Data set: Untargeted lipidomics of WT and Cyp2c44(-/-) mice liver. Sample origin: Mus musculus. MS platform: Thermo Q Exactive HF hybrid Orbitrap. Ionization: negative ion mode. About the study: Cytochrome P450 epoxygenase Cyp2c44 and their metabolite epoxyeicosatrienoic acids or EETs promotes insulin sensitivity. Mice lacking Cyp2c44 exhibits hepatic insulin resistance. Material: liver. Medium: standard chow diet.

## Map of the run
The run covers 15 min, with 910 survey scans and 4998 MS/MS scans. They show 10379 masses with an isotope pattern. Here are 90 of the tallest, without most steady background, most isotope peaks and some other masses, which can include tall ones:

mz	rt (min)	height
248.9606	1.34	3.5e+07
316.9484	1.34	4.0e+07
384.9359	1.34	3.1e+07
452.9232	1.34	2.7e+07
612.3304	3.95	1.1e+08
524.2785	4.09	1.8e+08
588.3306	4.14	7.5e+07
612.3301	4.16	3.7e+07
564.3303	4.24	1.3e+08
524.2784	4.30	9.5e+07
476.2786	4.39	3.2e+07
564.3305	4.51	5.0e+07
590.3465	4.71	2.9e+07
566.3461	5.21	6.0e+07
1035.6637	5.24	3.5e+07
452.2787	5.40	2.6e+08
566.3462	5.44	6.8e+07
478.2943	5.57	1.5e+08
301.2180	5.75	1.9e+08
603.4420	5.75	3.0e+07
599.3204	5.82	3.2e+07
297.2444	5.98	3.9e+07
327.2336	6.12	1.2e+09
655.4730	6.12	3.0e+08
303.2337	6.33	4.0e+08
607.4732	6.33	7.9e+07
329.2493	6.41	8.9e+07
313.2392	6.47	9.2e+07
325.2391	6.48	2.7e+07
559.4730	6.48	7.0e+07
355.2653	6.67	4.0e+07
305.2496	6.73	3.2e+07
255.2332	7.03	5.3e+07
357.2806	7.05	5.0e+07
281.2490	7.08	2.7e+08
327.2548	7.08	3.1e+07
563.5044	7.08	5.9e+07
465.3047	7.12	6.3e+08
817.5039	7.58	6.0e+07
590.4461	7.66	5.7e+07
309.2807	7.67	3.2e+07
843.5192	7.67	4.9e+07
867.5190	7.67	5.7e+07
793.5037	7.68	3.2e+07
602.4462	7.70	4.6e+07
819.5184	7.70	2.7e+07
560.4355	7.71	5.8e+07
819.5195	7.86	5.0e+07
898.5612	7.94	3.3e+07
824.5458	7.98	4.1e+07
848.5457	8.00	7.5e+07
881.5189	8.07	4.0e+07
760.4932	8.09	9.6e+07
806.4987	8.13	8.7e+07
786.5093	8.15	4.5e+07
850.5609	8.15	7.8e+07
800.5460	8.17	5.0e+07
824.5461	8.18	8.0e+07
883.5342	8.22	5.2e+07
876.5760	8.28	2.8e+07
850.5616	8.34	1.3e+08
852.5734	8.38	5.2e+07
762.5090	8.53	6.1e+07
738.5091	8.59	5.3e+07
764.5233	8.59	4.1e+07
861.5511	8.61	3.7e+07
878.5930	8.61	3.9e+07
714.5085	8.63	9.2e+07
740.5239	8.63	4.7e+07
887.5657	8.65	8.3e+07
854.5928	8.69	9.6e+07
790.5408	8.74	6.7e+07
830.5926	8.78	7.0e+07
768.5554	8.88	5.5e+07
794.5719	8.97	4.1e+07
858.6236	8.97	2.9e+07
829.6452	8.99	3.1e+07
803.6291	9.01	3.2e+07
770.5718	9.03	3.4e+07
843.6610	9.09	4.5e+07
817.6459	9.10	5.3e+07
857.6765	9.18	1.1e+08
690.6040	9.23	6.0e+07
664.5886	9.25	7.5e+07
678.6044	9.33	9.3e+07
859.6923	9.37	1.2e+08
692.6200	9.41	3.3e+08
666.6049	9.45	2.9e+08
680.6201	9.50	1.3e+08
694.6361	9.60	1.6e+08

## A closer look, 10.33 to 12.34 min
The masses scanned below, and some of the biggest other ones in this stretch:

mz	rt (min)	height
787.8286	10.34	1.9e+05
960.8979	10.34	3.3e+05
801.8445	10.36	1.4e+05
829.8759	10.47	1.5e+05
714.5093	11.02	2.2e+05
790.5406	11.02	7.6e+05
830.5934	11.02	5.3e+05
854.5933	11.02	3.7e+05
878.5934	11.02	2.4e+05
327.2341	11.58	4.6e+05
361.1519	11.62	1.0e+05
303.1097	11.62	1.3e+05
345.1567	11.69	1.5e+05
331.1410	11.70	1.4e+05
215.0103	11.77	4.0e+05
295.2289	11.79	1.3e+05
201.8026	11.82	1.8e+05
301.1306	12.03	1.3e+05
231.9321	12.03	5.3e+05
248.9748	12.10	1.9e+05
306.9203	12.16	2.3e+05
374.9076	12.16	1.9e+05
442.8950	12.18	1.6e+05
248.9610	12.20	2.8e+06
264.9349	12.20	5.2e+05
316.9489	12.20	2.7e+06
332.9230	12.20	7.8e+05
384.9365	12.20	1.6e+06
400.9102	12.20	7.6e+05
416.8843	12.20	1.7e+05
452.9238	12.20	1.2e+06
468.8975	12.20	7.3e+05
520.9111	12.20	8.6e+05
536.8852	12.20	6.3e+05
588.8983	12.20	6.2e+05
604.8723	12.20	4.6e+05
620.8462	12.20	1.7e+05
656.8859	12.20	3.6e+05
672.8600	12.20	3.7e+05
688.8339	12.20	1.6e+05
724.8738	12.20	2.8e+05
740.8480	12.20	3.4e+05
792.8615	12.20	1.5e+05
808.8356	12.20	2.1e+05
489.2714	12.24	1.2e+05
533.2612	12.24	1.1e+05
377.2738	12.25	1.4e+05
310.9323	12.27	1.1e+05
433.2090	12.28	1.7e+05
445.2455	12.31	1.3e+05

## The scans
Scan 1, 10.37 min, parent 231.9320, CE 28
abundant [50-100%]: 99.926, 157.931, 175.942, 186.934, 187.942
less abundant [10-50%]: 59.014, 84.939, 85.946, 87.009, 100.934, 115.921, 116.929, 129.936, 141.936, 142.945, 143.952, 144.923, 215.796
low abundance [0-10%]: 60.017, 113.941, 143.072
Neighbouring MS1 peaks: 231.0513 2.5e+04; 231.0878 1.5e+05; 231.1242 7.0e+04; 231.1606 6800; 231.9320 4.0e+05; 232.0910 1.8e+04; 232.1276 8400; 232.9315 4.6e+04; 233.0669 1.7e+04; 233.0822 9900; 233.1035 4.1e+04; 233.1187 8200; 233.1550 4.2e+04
Likely inorganic or metal-containing ion.

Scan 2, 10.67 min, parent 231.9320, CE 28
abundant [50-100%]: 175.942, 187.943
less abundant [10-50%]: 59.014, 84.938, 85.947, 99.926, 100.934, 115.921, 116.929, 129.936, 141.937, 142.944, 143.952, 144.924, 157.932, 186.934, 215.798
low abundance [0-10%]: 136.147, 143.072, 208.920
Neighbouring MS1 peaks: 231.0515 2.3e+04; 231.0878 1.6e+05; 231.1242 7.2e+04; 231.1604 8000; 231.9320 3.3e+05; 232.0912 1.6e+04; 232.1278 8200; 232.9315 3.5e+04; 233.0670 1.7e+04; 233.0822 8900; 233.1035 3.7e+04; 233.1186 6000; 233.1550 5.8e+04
Likely inorganic or metal-containing ion.

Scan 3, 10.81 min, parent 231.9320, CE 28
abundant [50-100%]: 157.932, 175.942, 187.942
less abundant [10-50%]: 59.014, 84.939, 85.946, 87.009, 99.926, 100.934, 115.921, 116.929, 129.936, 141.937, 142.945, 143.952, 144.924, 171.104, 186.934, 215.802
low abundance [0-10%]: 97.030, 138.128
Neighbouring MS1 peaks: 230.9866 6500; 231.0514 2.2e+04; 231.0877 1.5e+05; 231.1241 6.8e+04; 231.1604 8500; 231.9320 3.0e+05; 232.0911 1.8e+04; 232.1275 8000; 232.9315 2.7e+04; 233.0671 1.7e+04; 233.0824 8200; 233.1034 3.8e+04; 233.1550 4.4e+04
Likely inorganic or metal-containing ion.

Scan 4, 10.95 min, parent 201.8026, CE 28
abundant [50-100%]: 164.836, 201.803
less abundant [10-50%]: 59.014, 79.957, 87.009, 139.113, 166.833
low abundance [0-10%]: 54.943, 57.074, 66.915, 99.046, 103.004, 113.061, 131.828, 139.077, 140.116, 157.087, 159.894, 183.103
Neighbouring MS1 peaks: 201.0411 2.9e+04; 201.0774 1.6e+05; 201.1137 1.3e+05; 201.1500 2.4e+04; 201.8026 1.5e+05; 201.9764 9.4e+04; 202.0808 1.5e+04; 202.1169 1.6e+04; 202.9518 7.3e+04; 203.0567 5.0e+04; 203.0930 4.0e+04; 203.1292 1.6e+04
No confident match or formula. The spectrum may be mixed.

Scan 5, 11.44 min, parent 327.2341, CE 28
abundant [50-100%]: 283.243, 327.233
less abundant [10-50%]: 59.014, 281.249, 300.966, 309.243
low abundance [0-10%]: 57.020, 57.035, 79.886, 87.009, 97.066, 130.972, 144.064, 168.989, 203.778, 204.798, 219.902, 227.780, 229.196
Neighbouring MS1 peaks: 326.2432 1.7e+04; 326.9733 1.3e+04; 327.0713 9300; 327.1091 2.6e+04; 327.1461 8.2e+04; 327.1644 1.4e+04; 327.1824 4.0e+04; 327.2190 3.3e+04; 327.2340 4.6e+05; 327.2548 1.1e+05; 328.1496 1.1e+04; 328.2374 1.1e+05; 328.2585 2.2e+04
Ion formula C22H31O2-; adduct and structure open. Possibly formed in the source.
Peak formulas, by exact mass:
  327.233: C22H31O2- (precursor)
  283.243: C21H31- loss of CO2
  229.196: C17H25- loss of C5H6O2
  97.066: C6H9O-
  59.014: C2H3O2-
  57.035: C3H5O-

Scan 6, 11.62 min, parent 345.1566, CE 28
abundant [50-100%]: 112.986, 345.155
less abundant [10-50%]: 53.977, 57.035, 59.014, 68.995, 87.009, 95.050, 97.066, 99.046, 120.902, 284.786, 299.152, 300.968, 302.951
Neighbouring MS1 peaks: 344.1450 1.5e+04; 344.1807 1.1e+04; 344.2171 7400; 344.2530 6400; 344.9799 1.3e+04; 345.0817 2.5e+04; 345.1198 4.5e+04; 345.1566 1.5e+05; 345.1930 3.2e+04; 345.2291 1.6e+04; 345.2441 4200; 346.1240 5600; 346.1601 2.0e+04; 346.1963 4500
Tentative composition C16H25O8-. This spectrum alone may not be enough to confirm it.

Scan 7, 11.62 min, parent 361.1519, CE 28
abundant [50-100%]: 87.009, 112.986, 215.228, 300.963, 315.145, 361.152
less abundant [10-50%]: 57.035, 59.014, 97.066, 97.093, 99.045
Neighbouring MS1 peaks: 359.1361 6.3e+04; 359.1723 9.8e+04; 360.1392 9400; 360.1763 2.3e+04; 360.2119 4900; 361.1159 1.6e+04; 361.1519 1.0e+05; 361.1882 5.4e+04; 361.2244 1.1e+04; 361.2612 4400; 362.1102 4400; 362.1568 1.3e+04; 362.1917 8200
Tentative composition C16H25O9-. Another ion of the same compound would help confirm this.
Peak formulas, by exact mass:
  361.152: C16H25O9- (precursor)
  315.145: C15H23O7- loss of CH2O2
  99.045: C5H7O2-
  97.066: C6H9O-
  87.009: C3H3O3-
  59.014: C2H3O2-
  57.035: C3H5O-

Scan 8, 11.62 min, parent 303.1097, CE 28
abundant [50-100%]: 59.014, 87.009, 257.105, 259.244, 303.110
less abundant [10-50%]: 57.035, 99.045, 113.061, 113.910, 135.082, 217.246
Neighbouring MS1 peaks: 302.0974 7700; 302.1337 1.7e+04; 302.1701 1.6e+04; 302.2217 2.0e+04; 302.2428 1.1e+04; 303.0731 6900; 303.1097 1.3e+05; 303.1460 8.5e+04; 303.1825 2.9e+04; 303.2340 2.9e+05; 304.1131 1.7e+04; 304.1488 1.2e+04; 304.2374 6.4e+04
Tentative composition C13H19O8-. Another ion of the same compound would help confirm this. The spectrum may be mixed.
Peak formulas, by exact mass:
  303.110: C13H19O8- (precursor)
  135.082: C9H11O-
  113.061: C6H9O2-
  99.045: C5H7O2-
  87.009: C3H3O3-
  59.014: C2H3O2-
  57.035: C3H5O-

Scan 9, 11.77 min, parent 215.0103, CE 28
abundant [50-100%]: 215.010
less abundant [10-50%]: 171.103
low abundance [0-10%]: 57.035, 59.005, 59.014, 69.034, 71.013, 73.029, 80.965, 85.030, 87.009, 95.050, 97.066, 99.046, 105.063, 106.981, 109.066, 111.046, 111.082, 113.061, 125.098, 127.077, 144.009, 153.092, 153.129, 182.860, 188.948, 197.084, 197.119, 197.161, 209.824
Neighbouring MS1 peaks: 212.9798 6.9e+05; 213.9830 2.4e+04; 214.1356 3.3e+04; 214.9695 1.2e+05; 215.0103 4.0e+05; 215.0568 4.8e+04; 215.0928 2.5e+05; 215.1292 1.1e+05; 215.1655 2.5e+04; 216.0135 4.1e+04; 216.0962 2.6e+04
By mass alone: 111.046 C6H7O2-, 99.046 C5H7O2-, 95.050 C6H7O-, 87.009 C3H3O3-, 85.030 C4H5O2-, 73.029 C3H5O2-, 71.013 C3H3O2-, 59.014 C2H3O2-, 57.035 C3H5O-. The spectrum may be mixed.

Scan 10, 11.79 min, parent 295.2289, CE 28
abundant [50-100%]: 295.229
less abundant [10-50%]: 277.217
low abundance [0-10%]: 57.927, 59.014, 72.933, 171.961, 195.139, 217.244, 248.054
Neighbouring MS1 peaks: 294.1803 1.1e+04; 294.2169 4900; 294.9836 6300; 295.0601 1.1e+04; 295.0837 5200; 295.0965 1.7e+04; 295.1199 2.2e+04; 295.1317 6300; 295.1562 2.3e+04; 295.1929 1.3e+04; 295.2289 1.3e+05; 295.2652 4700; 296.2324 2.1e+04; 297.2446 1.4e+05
Ion formula C18H31O3-; adduct and structure open.

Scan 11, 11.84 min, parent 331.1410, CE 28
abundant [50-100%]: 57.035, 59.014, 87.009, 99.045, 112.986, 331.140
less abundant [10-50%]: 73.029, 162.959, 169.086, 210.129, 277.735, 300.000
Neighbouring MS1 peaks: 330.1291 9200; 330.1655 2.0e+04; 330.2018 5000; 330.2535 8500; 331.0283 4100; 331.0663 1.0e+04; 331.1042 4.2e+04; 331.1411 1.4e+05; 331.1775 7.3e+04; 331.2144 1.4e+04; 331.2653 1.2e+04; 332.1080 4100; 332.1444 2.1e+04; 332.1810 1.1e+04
Tentative composition C15H23O8-. A better scan would help confirm this. The spectrum may be mixed.
Peak formulas, by exact mass:
  331.140: C15H23O8- (precursor)
  169.086: C9H13O3-
  99.045: C5H7O2-
  87.009: C3H3O3-
  73.029: C3H5O2-
  59.014: C2H3O2-
  57.035: C3H5O-

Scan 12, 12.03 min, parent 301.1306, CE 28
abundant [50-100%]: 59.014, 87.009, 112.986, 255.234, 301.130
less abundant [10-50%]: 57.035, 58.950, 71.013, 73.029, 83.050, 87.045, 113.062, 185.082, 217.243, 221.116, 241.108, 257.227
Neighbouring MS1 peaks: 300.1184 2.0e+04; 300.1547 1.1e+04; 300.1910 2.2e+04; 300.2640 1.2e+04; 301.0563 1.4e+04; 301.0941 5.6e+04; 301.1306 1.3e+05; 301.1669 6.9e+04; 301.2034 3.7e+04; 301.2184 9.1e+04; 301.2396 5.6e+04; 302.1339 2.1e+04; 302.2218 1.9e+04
By mass alone: 87.045 C4H7O2-, 87.009 C3H3O3-, 73.029 C3H5O2-, 59.014 C2H3O2-, 57.035 C3H5O-. The spectrum may be mixed.

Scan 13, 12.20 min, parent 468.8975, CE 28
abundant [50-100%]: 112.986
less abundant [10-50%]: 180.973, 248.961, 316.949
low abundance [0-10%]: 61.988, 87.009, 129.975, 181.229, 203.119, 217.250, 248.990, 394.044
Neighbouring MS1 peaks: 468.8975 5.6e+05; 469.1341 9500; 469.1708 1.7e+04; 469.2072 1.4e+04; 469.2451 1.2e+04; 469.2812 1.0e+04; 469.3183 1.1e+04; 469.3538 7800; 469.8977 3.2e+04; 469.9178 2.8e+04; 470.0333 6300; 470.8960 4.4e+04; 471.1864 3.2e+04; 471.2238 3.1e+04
Probably not a sample metabolite as such: salt cluster ion, C7H3O10F6Na3K-.

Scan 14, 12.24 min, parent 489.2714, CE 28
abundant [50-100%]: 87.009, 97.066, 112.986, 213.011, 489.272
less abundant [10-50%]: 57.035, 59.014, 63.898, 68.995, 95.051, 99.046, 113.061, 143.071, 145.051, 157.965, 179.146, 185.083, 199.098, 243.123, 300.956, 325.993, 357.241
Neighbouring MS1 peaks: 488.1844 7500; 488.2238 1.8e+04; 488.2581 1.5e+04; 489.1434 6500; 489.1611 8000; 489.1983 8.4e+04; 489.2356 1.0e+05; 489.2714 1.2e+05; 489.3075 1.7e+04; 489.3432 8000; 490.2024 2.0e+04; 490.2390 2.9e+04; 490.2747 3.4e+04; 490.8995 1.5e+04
Tentative composition C24H41O10-. This spectrum alone may not be enough to confirm it. The spectrum may be mixed.
Peak formulas, by exact mass:
  489.272: C24H41O10- (precursor)
  199.098: C10H15O4-
  185.083: C9H13O4-
  145.051: C6H9O4-
  143.071: C7H11O3-
  113.061: C6H9O2-
  99.046: C5H7O2-
  97.066: C6H9O-
  95.051: C6H7O-
  87.009: C3H3O3-
  59.014: C2H3O2-
  57.035: C3H5O-

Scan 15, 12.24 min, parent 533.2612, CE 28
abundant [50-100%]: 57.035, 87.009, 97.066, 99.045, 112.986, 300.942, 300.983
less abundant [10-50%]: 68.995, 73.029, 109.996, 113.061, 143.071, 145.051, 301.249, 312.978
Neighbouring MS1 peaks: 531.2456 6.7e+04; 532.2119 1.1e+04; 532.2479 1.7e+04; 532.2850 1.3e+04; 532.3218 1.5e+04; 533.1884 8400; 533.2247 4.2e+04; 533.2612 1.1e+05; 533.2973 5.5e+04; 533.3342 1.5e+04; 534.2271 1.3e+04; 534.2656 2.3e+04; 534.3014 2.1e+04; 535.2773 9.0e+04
By mass alone: 113.061 C6H9O2-, 99.045 C5H7O2-, 97.066 C6H9O-, 87.009 C3H3O3-, 57.035 C3H5O-. The spectrum may be mixed.

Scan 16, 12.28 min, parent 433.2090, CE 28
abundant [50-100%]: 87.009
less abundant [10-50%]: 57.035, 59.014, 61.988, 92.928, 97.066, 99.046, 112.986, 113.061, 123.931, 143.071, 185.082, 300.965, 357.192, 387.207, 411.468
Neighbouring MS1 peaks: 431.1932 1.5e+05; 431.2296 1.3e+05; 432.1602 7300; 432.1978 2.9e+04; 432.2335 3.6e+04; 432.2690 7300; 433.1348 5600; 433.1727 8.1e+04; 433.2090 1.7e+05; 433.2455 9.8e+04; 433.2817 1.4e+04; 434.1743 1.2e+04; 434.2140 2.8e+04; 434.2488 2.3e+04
Ion formula C20H33O10-; adduct and structure open.
Peak formulas, by exact mass:
  357.192: C18H29O7- loss of C2H4O3
  185.082: C9H13O4-
  143.071: C7H11O3-
  113.061: C6H9O2-
  99.046: C5H7O2-
  97.066: C6H9O-
  87.009: C3H3O3-
  59.014: C2H3O2-
  57.035: C3H5O-

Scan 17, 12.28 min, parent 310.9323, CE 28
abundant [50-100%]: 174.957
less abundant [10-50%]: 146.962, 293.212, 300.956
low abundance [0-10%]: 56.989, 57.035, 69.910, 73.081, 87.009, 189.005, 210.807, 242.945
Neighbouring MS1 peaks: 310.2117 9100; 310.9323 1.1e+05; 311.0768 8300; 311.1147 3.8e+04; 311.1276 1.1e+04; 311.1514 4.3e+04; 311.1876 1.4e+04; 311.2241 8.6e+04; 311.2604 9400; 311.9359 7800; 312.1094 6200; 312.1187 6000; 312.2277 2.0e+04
Likely inorganic or metal-containing ion. The spectrum may be mixed.

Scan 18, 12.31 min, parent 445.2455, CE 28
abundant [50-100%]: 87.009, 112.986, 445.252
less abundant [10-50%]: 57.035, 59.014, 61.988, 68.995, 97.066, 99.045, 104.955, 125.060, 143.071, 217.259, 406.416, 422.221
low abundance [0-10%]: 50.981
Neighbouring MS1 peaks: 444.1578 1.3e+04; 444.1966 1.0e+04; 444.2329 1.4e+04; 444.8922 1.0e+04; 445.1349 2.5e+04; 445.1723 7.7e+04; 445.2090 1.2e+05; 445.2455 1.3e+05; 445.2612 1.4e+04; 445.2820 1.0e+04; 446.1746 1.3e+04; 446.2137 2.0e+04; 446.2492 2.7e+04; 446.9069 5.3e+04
By mass alone: 143.071 C7H11O3-, 99.045 C5H7O2-, 97.066 C6H9O-, 87.009 C3H3O3-, 59.014 C2H3O2-, 57.035 C3H5O-. The spectrum may be mixed.

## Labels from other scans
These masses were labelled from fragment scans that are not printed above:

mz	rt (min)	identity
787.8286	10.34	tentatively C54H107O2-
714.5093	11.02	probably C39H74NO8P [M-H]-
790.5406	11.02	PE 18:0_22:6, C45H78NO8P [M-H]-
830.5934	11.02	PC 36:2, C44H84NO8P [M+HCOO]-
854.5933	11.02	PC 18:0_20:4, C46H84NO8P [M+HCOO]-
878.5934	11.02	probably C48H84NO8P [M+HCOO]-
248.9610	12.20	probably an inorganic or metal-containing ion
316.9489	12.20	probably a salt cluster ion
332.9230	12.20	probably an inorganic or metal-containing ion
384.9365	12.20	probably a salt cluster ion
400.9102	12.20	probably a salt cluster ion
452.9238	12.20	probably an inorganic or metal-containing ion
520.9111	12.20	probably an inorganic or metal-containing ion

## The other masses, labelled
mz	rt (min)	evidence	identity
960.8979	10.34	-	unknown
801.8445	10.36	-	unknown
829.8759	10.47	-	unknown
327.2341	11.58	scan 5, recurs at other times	C22H31O2- (perhaps background, or a peak's tail)
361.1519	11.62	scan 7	tentatively C16H25O9-
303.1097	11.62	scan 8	tentatively C13H19O8- (the spectrum may be mixed)
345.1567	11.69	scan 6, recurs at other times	tentatively C16H25O8- (perhaps background, or a peak's tail)
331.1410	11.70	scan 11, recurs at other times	tentatively C15H23O8- (the spectrum may be mixed) (perhaps background, or a peak's tail)
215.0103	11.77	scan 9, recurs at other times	unknown (perhaps background, or a peak's tail)
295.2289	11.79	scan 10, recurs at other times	probably C18H31O3- (perhaps background, or a peak's tail)
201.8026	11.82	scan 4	unknown
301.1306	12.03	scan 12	unknown
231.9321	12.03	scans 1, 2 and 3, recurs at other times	probably an inorganic or metal-containing ion (perhaps background, or a peak's tail)
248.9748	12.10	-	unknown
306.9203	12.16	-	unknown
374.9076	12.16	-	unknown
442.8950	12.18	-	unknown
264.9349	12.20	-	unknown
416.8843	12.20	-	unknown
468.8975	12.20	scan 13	probably a salt cluster ion
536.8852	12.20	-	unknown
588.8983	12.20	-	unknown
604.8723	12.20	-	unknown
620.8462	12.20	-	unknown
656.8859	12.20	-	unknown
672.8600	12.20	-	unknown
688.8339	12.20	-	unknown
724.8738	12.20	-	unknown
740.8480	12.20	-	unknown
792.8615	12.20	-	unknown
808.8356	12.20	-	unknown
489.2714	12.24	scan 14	tentatively C24H41O10- (the spectrum may be mixed)
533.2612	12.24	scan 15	unknown
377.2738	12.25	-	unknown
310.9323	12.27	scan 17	probably an inorganic or metal-containing ion
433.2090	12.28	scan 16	C20H33O10-
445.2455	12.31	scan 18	unknown